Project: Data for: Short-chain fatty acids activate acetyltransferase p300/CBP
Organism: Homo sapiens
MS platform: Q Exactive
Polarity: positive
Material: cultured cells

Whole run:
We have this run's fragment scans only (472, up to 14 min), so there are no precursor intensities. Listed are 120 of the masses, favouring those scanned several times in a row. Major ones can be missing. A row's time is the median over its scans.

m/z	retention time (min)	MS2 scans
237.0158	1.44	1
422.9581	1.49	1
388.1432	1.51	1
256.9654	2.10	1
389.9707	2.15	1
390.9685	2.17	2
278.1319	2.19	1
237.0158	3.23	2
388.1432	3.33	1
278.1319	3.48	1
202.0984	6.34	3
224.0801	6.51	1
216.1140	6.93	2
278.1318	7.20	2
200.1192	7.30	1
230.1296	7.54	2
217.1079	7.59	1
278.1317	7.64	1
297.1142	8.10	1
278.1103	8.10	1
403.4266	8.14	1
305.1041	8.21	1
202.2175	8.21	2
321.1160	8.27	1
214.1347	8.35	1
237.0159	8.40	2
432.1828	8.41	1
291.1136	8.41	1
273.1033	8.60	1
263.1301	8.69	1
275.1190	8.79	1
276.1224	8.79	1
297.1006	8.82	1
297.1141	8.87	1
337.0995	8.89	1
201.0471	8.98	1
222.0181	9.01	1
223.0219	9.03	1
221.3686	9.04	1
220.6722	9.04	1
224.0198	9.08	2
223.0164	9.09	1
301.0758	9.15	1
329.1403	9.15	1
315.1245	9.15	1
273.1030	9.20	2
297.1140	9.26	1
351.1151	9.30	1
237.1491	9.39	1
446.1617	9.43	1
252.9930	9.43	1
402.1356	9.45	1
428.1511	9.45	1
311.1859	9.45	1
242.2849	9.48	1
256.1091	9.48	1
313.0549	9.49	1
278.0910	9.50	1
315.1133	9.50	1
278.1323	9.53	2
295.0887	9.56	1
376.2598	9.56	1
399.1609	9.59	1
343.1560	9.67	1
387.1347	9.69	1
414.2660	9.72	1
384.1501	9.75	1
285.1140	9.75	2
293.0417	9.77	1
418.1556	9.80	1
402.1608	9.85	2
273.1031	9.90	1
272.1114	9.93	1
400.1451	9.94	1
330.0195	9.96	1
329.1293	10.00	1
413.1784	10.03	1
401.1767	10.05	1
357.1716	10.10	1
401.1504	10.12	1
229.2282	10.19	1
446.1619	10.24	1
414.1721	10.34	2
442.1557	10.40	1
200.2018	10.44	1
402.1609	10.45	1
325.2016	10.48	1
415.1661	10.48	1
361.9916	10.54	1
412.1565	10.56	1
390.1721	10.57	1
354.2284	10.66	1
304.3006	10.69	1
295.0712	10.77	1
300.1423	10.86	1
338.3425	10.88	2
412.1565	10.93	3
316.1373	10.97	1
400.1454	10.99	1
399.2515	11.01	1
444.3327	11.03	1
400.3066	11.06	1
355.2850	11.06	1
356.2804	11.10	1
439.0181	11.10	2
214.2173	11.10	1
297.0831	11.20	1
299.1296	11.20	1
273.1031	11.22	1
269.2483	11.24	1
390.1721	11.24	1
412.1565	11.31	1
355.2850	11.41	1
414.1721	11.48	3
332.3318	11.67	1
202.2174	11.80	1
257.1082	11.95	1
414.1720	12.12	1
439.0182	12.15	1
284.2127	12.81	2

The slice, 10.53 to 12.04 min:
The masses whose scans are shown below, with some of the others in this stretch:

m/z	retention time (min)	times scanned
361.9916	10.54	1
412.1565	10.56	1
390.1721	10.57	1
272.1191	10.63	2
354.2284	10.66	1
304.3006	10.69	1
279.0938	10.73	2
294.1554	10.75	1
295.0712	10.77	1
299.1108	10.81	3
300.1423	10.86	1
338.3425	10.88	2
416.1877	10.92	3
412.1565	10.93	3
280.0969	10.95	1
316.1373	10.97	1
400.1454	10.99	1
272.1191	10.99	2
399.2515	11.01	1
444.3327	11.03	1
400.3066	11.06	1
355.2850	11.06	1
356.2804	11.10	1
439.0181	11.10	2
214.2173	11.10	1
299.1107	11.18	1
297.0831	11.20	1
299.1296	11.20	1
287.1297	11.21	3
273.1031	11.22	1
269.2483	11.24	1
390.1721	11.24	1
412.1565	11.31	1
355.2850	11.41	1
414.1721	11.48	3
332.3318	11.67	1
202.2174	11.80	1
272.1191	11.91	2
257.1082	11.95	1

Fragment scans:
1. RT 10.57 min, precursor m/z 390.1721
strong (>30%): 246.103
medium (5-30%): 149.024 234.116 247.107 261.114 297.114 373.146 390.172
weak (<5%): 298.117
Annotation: Ion formula probably C25H20N5+. Estimated probability 0.66.
Peak formulas, by exact mass: 390.172 = C25H20N5+ (precursor); 373.146 = C25H17N4+ loss of NH3; 297.114 = C19H13N4+ loss of C6H7N; 261.114 = C16H13N4+; 246.103 = C16H12N3+; 234.116 = C16H14N2+•

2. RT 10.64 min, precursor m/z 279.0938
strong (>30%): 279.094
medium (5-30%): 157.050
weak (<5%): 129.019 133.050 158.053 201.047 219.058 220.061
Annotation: Ion formula probably C18H16OP+.

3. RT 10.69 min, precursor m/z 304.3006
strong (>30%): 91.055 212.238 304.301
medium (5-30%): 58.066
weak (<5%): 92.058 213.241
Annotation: Benzododecinium, CCCCCCCCCCCC[N+](C)(C)Cc1ccccc1 or a close isomer (C21H38N, [M]+). Estimated probability 0.96. Class: Benzene and substituted derivatives.
Peak formulas, by exact mass: 304.301 = C21H38N+ (precursor); 212.238 = C14H30N+ loss of C7H8; 91.055 = C7H7+; 58.066 = C3H8N+

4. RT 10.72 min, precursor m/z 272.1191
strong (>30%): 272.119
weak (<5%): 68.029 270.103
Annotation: Ion formula probably C18H14N3+.

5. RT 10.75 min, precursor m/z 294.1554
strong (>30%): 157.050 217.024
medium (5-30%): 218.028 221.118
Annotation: The ion is C12H24NO7+. A better scan would help confirm this. Some main peaks are unassigned, so the spectrum may be mixed.

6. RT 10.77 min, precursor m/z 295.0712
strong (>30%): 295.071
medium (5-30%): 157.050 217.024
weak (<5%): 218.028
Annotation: [M+H]+ of C18H15PS, probably Triphenylphosphine sulfide, S=P(c1ccccc1)(c1ccccc1)c1ccccc1. Estimated probability 0.84.
Peak formulas, by exact mass: 295.071 = C18H16PS+ (precursor); 217.024 = C12H10PS+ from *P(=S)(c1ccccc1)c1ccccc1
Candidates for C18H15PS [M+H]+, with the chance of each: Triphenylphosphine sulfide, S=P(c1ccccc1)(c1ccccc1)c1ccccc1: 84%; 2-diphenylphosphanylbenzenethiol, Sc1ccccc1P(c1ccccc1)c1ccccc1: 4%; something else: 12%

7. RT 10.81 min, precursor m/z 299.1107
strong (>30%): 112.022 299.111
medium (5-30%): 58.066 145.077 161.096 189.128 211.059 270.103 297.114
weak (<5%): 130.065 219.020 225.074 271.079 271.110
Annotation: Ion formula probably C12H20NaO7+.

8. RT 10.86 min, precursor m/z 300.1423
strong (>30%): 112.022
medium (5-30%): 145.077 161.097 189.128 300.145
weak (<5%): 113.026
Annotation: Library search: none. Candidate ion formulas, none certain: C18H22NOS+ 0.86. Top candidate: [M+H]+ of C18H21NOS. If C18H22NOS+: assigned product ions: 189.128 C13H17O+, 161.097 C11H13O+, 112.022 C5H6NS+.

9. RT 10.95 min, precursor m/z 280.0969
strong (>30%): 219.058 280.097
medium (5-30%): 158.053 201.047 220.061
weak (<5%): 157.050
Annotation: Ion formula probably C18H16OP+. What was isolated is the M+1 isotope of that ion.

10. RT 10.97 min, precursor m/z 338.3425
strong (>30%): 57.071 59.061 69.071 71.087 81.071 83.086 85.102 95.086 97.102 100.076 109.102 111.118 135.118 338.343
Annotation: C22H44NO+; most likely C22H43NO as [M+H]+. No structure assigned. Estimated probability 0.78.
Peak formulas, by exact mass: 338.343 = C22H44NO+ (precursor); 135.118 = C10H15+; 111.118 = C8H15+; 109.102 = C8H13+; 100.076 = C5H10NO+; 97.102 = C7H13+; 95.086 = C7H11+; 85.102 = C6H13+; 83.086 = C6H11+; 81.071 = C6H9+; 71.087 = C5H11+; 69.071 = C5H9+; 57.071 = C4H9+

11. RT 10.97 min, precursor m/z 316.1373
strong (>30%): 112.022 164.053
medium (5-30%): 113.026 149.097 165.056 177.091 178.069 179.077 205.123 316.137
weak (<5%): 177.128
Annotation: Ion formula probably C12H23NNaO7+. Another ion of the same compound would help confirm this.

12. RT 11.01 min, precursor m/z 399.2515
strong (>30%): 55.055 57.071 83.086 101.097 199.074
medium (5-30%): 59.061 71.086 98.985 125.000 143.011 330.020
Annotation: Ion formula probably C18H40O7P+. The call may need more than this one scan. Estimated probability 0.51.
Peak formulas, by exact mass: 199.074 = C6H16O5P+; 143.011 = C2H8O5P+; 125.000 = C2H6O4P+; 101.097 = C6H13O+; 98.985 = H4O4P+; 83.086 = C6H11+; 71.086 = C5H11+; 57.071 = C4H9+; 55.055 = C4H7+
Candidates for C18H39O7P [M+H]+, with the chance of each: Tri(butoxyethyl)phosphate, CCCCOCCOP(=O)(OCCOCCCC)OCCOCCCC: 29%; something else: 71%

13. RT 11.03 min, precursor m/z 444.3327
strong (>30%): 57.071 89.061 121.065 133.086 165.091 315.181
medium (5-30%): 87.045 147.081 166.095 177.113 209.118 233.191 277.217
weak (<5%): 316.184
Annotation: [M+NH4]+ of C24H42O6, probably CC(C)(C)CC(C)(C)c1ccc(OCCOCCOCCOCCOCCO)cc1. Estimated probability 0.76. Class: Benzene and substituted derivatives.
Peak formulas, by exact mass: 315.181 = C16H27O6+ from *c1ccc(OCCOCCOCCOCCOCCO)cc1; 233.191 = C16H25O+ from *CCOc1ccc(C(C)(C)CC(C)(C)C)cc1; 209.118 = C12H17O3+; 165.091 = C10H13O2+; 147.081 = C10H11O+; 121.065 = C8H9O+; 87.045 = C4H7O2+; 57.071 = C4H9+ from *C(C)(C)C
Candidates for C24H42O6 [M+NH4]+, with the chance of each: CC(C)(C)CC(C)(C)c1ccc(OCCOCCOCCOCCOCCO)cc1: 76%; something else: 24%

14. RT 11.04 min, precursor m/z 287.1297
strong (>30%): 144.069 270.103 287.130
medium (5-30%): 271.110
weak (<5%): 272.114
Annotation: Ion formula probably C18H15N4+. Estimated probability 0.67.
Peak formulas, by exact mass: 287.130 = C18H15N4+ (precursor); 270.103 = C18H12N3+ loss of NH3; 144.069 = C9H8N2+•
Candidates for C18H14N4 [M+H]+, with the chance of each: Nc1ccc(-c2ccc(N)c3cccnc23)c2ncccc12 (in silico): 11%; something else: 89%

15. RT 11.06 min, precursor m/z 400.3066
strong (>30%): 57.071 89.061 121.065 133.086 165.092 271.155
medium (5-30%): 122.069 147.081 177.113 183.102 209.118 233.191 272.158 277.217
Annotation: [M+NH4]+ of C22H38O5, probably Triton X-45(n=4), CC(C)(C)CC(C)(C)c1ccc(OCCOCCOCCOCCO)cc1. Estimated probability 0.79. Class: Benzene and substituted derivatives.
Peak formulas, by exact mass: 271.155 = C14H23O5+ from *c1ccc(OCCOCCOCCOCCO)cc1; 209.118 = C12H17O3+; 183.102 = C10H15O3+; 165.092 = C10H13O2+; 147.081 = C10H11O+; 121.065 = C8H9O+; 57.071 = C4H9+ from *C(C)(C)C
Candidates for C22H38O5 [M+NH4]+, with the chance of each: Triton X-45(n=4), CC(C)(C)CC(C)(C)c1ccc(OCCOCCOCCOCCO)cc1: 79%; something else: 21%

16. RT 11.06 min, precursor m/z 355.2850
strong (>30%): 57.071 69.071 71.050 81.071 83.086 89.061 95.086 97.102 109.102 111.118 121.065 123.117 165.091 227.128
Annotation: The ion is C21H39O4+. Estimated probability 1.00.
Peak formulas, by exact mass: 227.128 = C12H19O4+; 165.091 = C10H13O2+; 123.117 = C9H15+; 121.065 = C8H9O+; 111.118 = C8H15+; 109.102 = C8H13+; 97.102 = C7H13+; 95.086 = C7H11+; 83.086 = C6H11+; 81.071 = C6H9+; 71.050 = C4H7O+; 69.071 = C5H9+; 57.071 = C4H9+

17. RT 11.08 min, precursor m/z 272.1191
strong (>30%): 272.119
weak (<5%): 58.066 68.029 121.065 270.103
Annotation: Ion formula probably C18H14N3+. A better scan would help confirm this.

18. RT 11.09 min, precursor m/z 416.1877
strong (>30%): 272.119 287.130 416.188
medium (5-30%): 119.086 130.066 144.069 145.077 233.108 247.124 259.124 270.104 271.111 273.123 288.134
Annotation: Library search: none. Candidate ion formulas, none certain: C27H22N5+ 0.11. By mass alone: 145.077 C9H9N2+, 130.066 C9H8N+, 119.086 C9H11+. Possible markers: 130.066 (indole methylene).

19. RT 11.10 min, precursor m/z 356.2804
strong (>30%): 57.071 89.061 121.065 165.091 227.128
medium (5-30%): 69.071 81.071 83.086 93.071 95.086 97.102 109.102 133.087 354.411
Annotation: C20H38NO4+; most likely C20H34O4 as [M+NH4]+. No structure assigned. Estimated probability 0.98.
Peak formulas, by exact mass: 227.128 = C12H19O4+; 165.091 = C10H13O2+; 121.065 = C8H9O+; 109.102 = C8H13+; 97.102 = C7H13+; 95.086 = C7H11+; 93.071 = C7H9+; 83.086 = C6H11+; 81.071 = C6H9+; 69.071 = C5H9+; 57.071 = C4H9+
Candidates for C20H34O4 [M+NH4]+, with the chance of each: CC(C)(C)CC(C)(C)c1ccc(OCCOCCOCCO)cc1: 44%; 2-[2-[2-(2,6-ditert-butylphenoxy)ethoxy]ethoxy]ethanol, CC(C)(C)c1cccc(C(C)(C)C)c1OCCOCCOCCO: 6%; something else: 50%

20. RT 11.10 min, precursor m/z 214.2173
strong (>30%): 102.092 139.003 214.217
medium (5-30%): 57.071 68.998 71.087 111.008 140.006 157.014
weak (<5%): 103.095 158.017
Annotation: C13H28NO+; most likely C13H27NO as [M+H]+. No structure assigned. Estimated probability 0.96.
Peak formulas, by exact mass: 214.217 = C13H28NO+ (precursor); 102.092 = C5H12NO+; 71.087 = C5H11+; 57.071 = C4H9+
Candidates for C13H27NO [M+H]+, with the chance of each: N-octylpentanamide, CCCCCCCCNC(=O)CCCC: 10%; 3-methyl-N-octylbutanamide, CCCCCCCCNC(=O)CC(C)C: 4%; something else: 86%

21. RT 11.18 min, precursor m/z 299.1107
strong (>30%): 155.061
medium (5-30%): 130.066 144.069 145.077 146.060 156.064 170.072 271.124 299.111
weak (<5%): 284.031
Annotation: Ion formula probably C12H20NaO7+. Some main peaks are unassigned, so the spectrum may be mixed.

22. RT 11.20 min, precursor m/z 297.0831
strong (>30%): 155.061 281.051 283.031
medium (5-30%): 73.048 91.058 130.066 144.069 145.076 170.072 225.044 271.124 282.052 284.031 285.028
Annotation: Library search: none. Formula: undetermined. By mass alone: 145.076 C9H9N2+, 130.066 C9H8N+.

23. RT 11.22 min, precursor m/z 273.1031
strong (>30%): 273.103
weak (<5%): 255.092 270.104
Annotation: The ion is C18H13N2O+. A better scan would help confirm this.

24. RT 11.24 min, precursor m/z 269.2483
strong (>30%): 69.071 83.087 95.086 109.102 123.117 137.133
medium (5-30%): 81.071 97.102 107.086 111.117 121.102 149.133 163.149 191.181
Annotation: C17H33O2+; most likely C17H32O2 as [M+H]+. No structure assigned. Estimated probability 0.85.
Peak formulas, by exact mass: 191.181 = C14H23+; 137.133 = C10H17+; 123.117 = C9H15+; 121.102 = C9H13+; 111.117 = C8H15+; 109.102 = C8H13+; 107.086 = C8H11+; 97.102 = C7H13+; 95.086 = C7H11+; 83.087 = C6H11+; 81.071 = C6H9+; 69.071 = C5H9+
Candidates for C17H32O2 [M+H]+, with the chance of each: CC(O)CC1C(C)(O)CCC2C(C)(C)CCCC21C: 16%; something else: 84%

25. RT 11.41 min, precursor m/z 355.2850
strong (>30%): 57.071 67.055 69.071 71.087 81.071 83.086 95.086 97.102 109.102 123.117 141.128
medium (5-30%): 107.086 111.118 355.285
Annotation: The ion is C21H39O4+. Estimated probability 1.00.
Peak formulas, by exact mass: 355.285 = C21H39O4+ (precursor); 141.128 = C9H17O+; 123.117 = C9H15+; 111.118 = C8H15+; 109.102 = C8H13+; 107.086 = C8H11+; 97.102 = C7H13+; 95.086 = C7H11+; 83.086 = C6H11+; 81.071 = C6H9+; 71.087 = C5H11+; 69.071 = C5H9+; 67.055 = C5H7+; 57.071 = C4H9+

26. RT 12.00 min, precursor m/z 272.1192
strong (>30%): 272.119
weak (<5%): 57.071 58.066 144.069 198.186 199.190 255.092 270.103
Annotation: C18H14N3+; most likely C18H13N3 as [M+H]+. No structure assigned.

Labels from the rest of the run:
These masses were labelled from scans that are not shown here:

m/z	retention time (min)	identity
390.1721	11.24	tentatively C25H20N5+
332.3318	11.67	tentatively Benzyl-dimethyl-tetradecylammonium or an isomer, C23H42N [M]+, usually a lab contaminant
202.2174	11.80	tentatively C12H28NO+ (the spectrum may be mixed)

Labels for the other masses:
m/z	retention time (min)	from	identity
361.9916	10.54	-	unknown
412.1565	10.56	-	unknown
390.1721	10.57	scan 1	tentatively C25H20N5+
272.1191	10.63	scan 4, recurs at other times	tentatively C18H14N3+ (perhaps background, or a peak's tail)
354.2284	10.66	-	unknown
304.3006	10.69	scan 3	Benzododecinium or an isomer, C21H38N [M]+, usually a lab contaminant
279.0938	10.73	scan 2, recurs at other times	tentatively C18H16OP+ (perhaps background, or a peak's tail)
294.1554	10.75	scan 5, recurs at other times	probably C12H24NO7+ (the spectrum may be mixed) (perhaps background, or a peak's tail)
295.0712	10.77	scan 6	likely Triphenylphosphine sulfide, C18H15PS [M+H]+, usually a lab contaminant
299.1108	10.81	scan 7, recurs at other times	tentatively C12H20NaO7+ (perhaps background, or a peak's tail)
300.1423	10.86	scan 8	unknown
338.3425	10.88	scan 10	probably C22H43NO [M+H]+
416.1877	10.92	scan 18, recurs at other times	unknown (perhaps background, or a peak's tail)
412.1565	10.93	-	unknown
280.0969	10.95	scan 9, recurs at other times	perhaps an isotope peak of C18H16OP+ (perhaps background, or a peak's tail)
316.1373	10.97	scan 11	tentatively C12H23NNaO7+
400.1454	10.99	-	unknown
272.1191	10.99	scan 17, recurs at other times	tentatively C18H14N3+ (perhaps background, or a peak's tail)
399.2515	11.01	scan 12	tentatively C18H40O7P+
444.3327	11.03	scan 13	likely CC(C)(C)CC(C)(C)c1ccc(OCCOCCOCCOCCOCCO)cc1, C24H42O6 [M+NH4]+, usually a lab contaminant
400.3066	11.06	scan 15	likely Triton X-45(n=4), C22H38O5 [M+NH4]+, usually a lab contaminant
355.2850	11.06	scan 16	C21H39O4+
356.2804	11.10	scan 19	probably C20H34O4 [M+NH4]+
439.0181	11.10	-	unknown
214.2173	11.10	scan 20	probably C13H27NO [M+H]+
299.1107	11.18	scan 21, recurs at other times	tentatively C12H20NaO7+ (the spectrum may be mixed) (perhaps background, or a peak's tail)
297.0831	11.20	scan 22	unknown
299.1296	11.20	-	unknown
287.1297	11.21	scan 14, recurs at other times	tentatively C18H15N4+ (perhaps background, or a peak's tail)
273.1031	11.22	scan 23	probably C18H13N2O+
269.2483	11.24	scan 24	probably C17H32O2 [M+H]+
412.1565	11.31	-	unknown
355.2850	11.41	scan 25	C21H39O4+
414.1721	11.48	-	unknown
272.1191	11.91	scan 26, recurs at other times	probably C18H13N3 [M+H]+ (perhaps background, or a peak's tail)
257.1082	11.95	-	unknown